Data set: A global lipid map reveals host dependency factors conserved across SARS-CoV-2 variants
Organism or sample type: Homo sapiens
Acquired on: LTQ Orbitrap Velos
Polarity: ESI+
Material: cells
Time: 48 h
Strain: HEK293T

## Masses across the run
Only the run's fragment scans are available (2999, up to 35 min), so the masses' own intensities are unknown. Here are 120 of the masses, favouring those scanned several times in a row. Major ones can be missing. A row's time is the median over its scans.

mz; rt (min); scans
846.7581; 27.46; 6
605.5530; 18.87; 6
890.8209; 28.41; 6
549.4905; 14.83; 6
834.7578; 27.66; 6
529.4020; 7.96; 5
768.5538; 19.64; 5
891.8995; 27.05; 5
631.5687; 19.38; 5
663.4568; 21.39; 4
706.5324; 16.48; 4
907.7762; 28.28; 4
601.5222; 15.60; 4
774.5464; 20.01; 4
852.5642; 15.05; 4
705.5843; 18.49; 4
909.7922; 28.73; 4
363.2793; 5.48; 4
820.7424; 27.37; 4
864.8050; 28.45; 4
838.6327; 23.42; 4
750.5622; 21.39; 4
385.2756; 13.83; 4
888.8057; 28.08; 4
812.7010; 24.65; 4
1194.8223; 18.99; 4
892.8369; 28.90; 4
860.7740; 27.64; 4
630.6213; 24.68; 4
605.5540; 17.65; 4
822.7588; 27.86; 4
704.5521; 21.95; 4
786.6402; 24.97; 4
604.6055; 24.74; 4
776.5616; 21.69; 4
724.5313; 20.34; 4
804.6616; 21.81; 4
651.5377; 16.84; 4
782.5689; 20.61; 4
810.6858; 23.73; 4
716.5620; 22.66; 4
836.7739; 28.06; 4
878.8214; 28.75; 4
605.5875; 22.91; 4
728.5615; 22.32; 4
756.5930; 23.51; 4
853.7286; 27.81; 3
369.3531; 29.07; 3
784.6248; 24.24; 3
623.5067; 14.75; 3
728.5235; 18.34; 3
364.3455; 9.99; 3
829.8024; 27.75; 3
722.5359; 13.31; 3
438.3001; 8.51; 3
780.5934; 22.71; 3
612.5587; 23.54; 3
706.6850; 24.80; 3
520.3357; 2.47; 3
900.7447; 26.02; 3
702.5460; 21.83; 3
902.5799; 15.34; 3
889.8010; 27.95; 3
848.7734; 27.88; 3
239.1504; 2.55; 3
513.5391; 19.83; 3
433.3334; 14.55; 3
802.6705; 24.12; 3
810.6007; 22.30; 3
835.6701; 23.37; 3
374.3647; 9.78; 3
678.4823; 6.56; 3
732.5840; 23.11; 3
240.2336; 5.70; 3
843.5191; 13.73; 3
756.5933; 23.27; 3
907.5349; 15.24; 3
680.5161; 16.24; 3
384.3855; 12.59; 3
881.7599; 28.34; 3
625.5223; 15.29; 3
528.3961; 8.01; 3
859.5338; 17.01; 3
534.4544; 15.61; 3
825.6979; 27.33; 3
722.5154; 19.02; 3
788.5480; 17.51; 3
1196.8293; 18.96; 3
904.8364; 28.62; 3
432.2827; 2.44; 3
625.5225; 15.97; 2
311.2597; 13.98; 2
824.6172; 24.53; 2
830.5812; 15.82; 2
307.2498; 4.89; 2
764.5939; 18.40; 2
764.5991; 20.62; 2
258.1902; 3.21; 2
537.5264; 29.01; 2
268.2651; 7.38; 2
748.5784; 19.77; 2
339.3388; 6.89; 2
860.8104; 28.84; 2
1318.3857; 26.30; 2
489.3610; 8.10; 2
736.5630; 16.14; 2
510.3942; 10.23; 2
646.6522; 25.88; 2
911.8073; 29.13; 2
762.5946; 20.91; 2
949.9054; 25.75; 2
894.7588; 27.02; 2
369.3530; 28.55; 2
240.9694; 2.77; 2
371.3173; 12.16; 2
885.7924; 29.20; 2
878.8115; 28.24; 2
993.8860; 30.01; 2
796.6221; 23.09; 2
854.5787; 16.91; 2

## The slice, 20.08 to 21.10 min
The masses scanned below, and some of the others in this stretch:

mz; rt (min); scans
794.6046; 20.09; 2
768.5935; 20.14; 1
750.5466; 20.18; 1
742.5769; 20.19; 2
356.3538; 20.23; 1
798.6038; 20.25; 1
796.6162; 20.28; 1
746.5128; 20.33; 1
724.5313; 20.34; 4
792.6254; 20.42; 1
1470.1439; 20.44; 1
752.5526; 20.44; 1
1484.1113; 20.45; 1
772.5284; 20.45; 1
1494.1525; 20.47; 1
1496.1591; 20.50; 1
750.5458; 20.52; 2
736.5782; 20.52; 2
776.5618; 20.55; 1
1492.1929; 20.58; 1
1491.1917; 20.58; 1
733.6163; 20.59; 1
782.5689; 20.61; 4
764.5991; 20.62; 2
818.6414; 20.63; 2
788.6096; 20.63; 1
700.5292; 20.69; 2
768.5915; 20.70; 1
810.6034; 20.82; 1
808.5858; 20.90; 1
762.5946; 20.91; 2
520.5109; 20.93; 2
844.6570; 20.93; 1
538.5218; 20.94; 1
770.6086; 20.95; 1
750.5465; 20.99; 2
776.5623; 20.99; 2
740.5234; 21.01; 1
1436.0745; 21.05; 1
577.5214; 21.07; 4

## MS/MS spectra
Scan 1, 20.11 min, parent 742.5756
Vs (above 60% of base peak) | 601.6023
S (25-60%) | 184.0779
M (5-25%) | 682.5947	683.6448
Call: Best ion formula, uncertain: C42H81NO7P+. This scan alone may not settle the call.

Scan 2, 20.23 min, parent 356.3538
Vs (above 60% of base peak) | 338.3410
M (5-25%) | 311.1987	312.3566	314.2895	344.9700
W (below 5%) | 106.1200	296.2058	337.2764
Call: Best ion formula, uncertain: C22H46NO2+.

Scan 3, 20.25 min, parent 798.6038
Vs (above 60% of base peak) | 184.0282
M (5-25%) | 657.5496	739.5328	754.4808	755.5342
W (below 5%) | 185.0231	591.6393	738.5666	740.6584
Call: Ion formula C45H85NO8P+; adduct and structure open. This scan alone may not settle the call.

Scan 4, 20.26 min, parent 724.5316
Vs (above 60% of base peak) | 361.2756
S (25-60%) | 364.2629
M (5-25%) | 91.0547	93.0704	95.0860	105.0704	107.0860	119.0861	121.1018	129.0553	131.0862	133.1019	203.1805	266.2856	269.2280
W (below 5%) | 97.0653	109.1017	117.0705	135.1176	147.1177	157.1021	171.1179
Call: Ion formula C41H75NO7P+; adduct and structure open.
Peak formulas, by exact mass:
  91.0547: C7H7+
  93.0704: C7H9+
  95.0860: C7H11+
  105.0704: C8H9+
  107.0860: C8H11+
  109.1017: C8H13+
  119.0861: C9H11+
  121.1018: C9H13+
  129.0553: C6H9O3+
  131.0862: C10H11+
  133.1019: C10H13+
  135.1176: C10H15+
  147.1177: C11H15+
  157.1021: C12H13+
  203.1805: C15H23+
  266.2856: C18H36N+
  269.2280: C20H29+
  361.2756: C23H37O3+
  364.2629: C18H39NO4P+

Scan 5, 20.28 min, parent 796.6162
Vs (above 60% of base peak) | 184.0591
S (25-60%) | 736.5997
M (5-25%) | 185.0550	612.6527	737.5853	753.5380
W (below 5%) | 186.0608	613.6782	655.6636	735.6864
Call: Best ion formula, uncertain: C46H85NO7P+. The selected precursor is its M+2 isotope peak.

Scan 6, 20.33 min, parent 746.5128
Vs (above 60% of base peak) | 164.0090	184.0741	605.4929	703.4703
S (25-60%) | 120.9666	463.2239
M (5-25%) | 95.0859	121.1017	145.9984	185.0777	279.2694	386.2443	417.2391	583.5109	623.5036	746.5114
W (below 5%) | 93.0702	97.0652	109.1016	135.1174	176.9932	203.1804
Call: Best ion formula, uncertain: C41H74NNaO7P+. Likely class: Glycerophospholipids. This scan alone may not settle the call.
Peak formulas, by exact mass:
  95.0859: C7H11+
  97.0652: C6H9O+
  121.1017: C9H13+
  135.1174: C10H15+
  145.9984: C2H6NNaO3P+
  164.0090: C2H8NNaO4P+
  176.9932: C3H7NaO5P+
  203.1804: C15H23+
  279.2694: C19H35O+
  386.2443: C18H38NNaO4P+
  417.2391: C19H39NaO6P+
  463.2239: C23H37NaO6P+
  605.4929: C39H66NaO3+
  703.4703: C39H69NaO7P+
  746.5114: precursor

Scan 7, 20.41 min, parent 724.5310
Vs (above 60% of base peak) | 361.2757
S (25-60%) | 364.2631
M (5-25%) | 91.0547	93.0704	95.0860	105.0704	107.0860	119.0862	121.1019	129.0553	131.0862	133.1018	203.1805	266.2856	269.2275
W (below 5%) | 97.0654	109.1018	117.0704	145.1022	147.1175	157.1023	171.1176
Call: Ion formula C41H75NO7P+; adduct and structure open.
Peak formulas, by exact mass:
  91.0547: C7H7+
  93.0704: C7H9+
  95.0860: C7H11+
  105.0704: C8H9+
  107.0860: C8H11+
  109.1018: C8H13+
  117.0704: C9H9+
  119.0862: C9H11+
  121.1019: C9H13+
  129.0553: C6H9O3+
  131.0862: C10H11+
  133.1018: C10H13+
  147.1175: C11H15+
  203.1805: C15H23+
  266.2856: C18H36N+
  269.2275: C20H29+
  361.2757: C23H37O3+
  364.2631: C18H39NO4P+

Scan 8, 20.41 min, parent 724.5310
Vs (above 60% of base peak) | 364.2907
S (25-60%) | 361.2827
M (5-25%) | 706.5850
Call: Ion formula C41H75NO7P+; adduct and structure open. This scan alone may not settle the call.

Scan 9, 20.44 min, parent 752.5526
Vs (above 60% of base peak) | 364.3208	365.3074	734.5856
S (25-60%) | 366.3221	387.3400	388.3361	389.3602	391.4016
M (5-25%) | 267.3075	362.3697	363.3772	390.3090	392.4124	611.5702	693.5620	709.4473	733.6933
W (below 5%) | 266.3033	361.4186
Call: Best ion formula, uncertain: C43H77NO7P+. The selected precursor is its M+2 isotope peak.

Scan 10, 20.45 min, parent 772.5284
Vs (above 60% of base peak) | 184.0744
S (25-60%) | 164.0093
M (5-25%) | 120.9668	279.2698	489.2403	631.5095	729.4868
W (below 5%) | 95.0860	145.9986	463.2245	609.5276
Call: Best ion formula, uncertain: C43H76NNaO7P+.
Peak formulas, by exact mass:
  145.9986: C2H6NNaO3P+
  164.0093: C2H8NNaO4P+
  279.2698: C19H35O+
  489.2403: C25H39NaO6P+
  729.4868: C41H71NaO7P+

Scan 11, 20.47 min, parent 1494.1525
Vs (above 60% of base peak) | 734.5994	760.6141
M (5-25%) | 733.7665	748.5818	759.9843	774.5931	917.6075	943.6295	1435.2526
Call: Best ion formula, uncertain: C80H164N2NaO16P2+. Another ion of the same compound would help confirm this. Much of the strong signal is not assigned to this ion.

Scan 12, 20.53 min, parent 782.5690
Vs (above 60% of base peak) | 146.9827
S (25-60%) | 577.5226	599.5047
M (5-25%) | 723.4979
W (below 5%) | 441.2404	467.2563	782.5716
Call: Lipid PC 34:1 (C42H82NO8P, [M+Na]+); chains and positions are not fixed.
Peak formulas, by exact mass:
  146.9827: C2H5NaO4P+
  577.5226: C37H69O4+
  723.4979: C39H73NaO8P+
  782.5716: precursor

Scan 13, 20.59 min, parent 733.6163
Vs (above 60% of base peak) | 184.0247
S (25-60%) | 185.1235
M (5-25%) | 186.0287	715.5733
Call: Best ion formula, uncertain: C41H84N2O6P+. The selected precursor is its M+2 isotope peak.

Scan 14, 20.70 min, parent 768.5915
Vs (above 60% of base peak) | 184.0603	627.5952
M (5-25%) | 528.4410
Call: Best ion formula, uncertain: C42H84NNaO7P+. This scan alone may not settle the call.

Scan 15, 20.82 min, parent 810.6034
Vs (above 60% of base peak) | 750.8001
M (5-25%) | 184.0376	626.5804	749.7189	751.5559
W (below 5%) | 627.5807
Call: Ion formula C46H85NO8P+; adduct and structure open. This scan alone may not settle the call. Much of the strong signal is not assigned to this ion.

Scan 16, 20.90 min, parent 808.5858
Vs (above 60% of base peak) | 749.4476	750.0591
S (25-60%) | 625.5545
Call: Best ion formula, uncertain: C44H84NNaO8P+. Much of the strong signal is not assigned to this ion.

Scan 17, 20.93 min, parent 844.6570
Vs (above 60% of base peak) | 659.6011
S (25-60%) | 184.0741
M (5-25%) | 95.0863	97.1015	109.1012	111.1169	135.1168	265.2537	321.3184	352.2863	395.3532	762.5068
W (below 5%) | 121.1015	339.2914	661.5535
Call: Small ions: 111.1169 C8H15+, 109.1012 C8H13+, 97.1015 C7H13+, 95.0863 C7H11+. No formula scored well. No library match.

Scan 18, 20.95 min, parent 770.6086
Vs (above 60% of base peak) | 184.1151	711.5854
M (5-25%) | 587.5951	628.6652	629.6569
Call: Best ion formula, uncertain: C44H85NO7P+. Much of the strong signal is not assigned to this ion.

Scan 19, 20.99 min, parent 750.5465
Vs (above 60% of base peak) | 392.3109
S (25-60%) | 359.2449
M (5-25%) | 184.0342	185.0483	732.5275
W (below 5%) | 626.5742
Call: Likely the lipid PE 38:4 (C43H78NO8P, [M+H-H2O]+). This scan alone may not settle the call.

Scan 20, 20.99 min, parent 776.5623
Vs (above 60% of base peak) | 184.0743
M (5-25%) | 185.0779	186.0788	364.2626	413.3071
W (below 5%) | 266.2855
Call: Ion formula C45H79NO7P+; adduct and structure open.
Peak formulas, by exact mass:
  184.0743: C5H15NO4P+
  266.2855: C18H36N+
  364.2626: C18H39NO4P+
  413.3071: C27H41O3+

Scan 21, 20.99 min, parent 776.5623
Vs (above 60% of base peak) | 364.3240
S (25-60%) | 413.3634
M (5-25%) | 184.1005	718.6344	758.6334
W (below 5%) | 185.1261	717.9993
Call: Tentatively the lipid PE 40:5 (C45H80NO8P, [M+H-H2O]+).
Peak formulas, by exact mass:
  364.3240: C23H42NO2+
  413.3634: C25H49O4+

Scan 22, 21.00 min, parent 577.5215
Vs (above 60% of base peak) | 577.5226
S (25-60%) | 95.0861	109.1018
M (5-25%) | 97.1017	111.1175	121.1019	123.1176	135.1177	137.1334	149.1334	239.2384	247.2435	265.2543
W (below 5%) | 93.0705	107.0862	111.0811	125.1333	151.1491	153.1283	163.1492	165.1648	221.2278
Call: Ion formula C37H69O4+; adduct and structure open. Likely class: Glycerolipids.
Peak formulas, by exact mass:
  93.0705: C7H9+
  95.0861: C7H11+
  97.1017: C7H13+
  107.0862: C8H11+
  109.1018: C8H13+
  111.1175: C8H15+
  121.1019: C9H13+
  123.1176: C9H15+
  125.1333: C9H17+
  135.1177: C10H15+
  137.1334: C10H17+
  149.1334: C11H17+
  151.1491: C11H19+
  153.1283: C10H17O+
  163.1492: C12H19+
  165.1648: C12H21+
  221.2278: C16H29+
  239.2384: C16H31O+
  247.2435: C18H31+
  265.2543: C18H33O+
  577.5226: precursor

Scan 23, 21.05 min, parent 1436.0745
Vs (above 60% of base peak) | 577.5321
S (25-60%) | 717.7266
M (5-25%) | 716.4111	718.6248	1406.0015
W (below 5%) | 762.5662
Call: Best ion formula, uncertain: C78H153N2O16P2+. Another ion of the same compound would help confirm this. Much of the strong signal is not assigned to this ion.

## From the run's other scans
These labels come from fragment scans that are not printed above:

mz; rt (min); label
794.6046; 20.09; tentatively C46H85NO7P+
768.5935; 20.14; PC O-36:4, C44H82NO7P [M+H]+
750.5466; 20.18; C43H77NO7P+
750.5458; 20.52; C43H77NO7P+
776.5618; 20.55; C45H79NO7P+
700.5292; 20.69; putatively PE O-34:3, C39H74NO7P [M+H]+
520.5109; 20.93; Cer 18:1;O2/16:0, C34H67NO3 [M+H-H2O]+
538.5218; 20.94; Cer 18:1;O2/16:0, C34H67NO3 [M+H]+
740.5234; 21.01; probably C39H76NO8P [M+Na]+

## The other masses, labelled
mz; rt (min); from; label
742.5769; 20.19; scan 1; tentatively C42H81NO7P+
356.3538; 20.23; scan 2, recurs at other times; tentatively C22H46NO2+ (perhaps background, or a peak's tail)
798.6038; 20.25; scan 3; probably C45H85NO8P+
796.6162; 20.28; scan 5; perhaps an isotope peak of C46H85NO7P+
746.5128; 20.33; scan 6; tentatively C41H74NNaO7P+
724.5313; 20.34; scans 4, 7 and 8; C41H75NO7P+
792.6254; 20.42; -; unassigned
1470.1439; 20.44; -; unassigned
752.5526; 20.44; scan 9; perhaps an isotope peak of C43H77NO7P+
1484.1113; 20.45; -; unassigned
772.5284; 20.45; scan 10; tentatively C43H76NNaO7P+
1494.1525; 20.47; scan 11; tentatively C80H164N2NaO16P2+ (the spectrum may be mixed)
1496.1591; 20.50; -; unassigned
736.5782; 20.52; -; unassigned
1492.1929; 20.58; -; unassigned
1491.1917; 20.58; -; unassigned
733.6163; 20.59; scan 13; perhaps an isotope peak of C41H84N2O6P+
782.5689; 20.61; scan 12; PC 34:1, C42H82NO8P [M+Na]+
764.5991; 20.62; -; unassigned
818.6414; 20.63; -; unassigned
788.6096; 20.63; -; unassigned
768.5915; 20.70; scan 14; tentatively C42H84NNaO7P+
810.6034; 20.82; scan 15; probably C46H85NO8P+ (the spectrum may be mixed)
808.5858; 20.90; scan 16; tentatively C44H84NNaO8P+ (the spectrum may be mixed)
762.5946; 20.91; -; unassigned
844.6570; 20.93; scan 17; unassigned
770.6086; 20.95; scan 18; tentatively C44H85NO7P+ (the spectrum may be mixed)
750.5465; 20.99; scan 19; likely PE 38:4, C43H78NO8P [M+H-H2O]+
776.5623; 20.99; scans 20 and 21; tentatively PE 40:5, C45H80NO8P [M+H-H2O]+
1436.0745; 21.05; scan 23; tentatively C78H153N2O16P2+ (the spectrum may be mixed)
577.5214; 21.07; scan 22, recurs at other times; C37H69O4+ (perhaps background, or a peak's tail)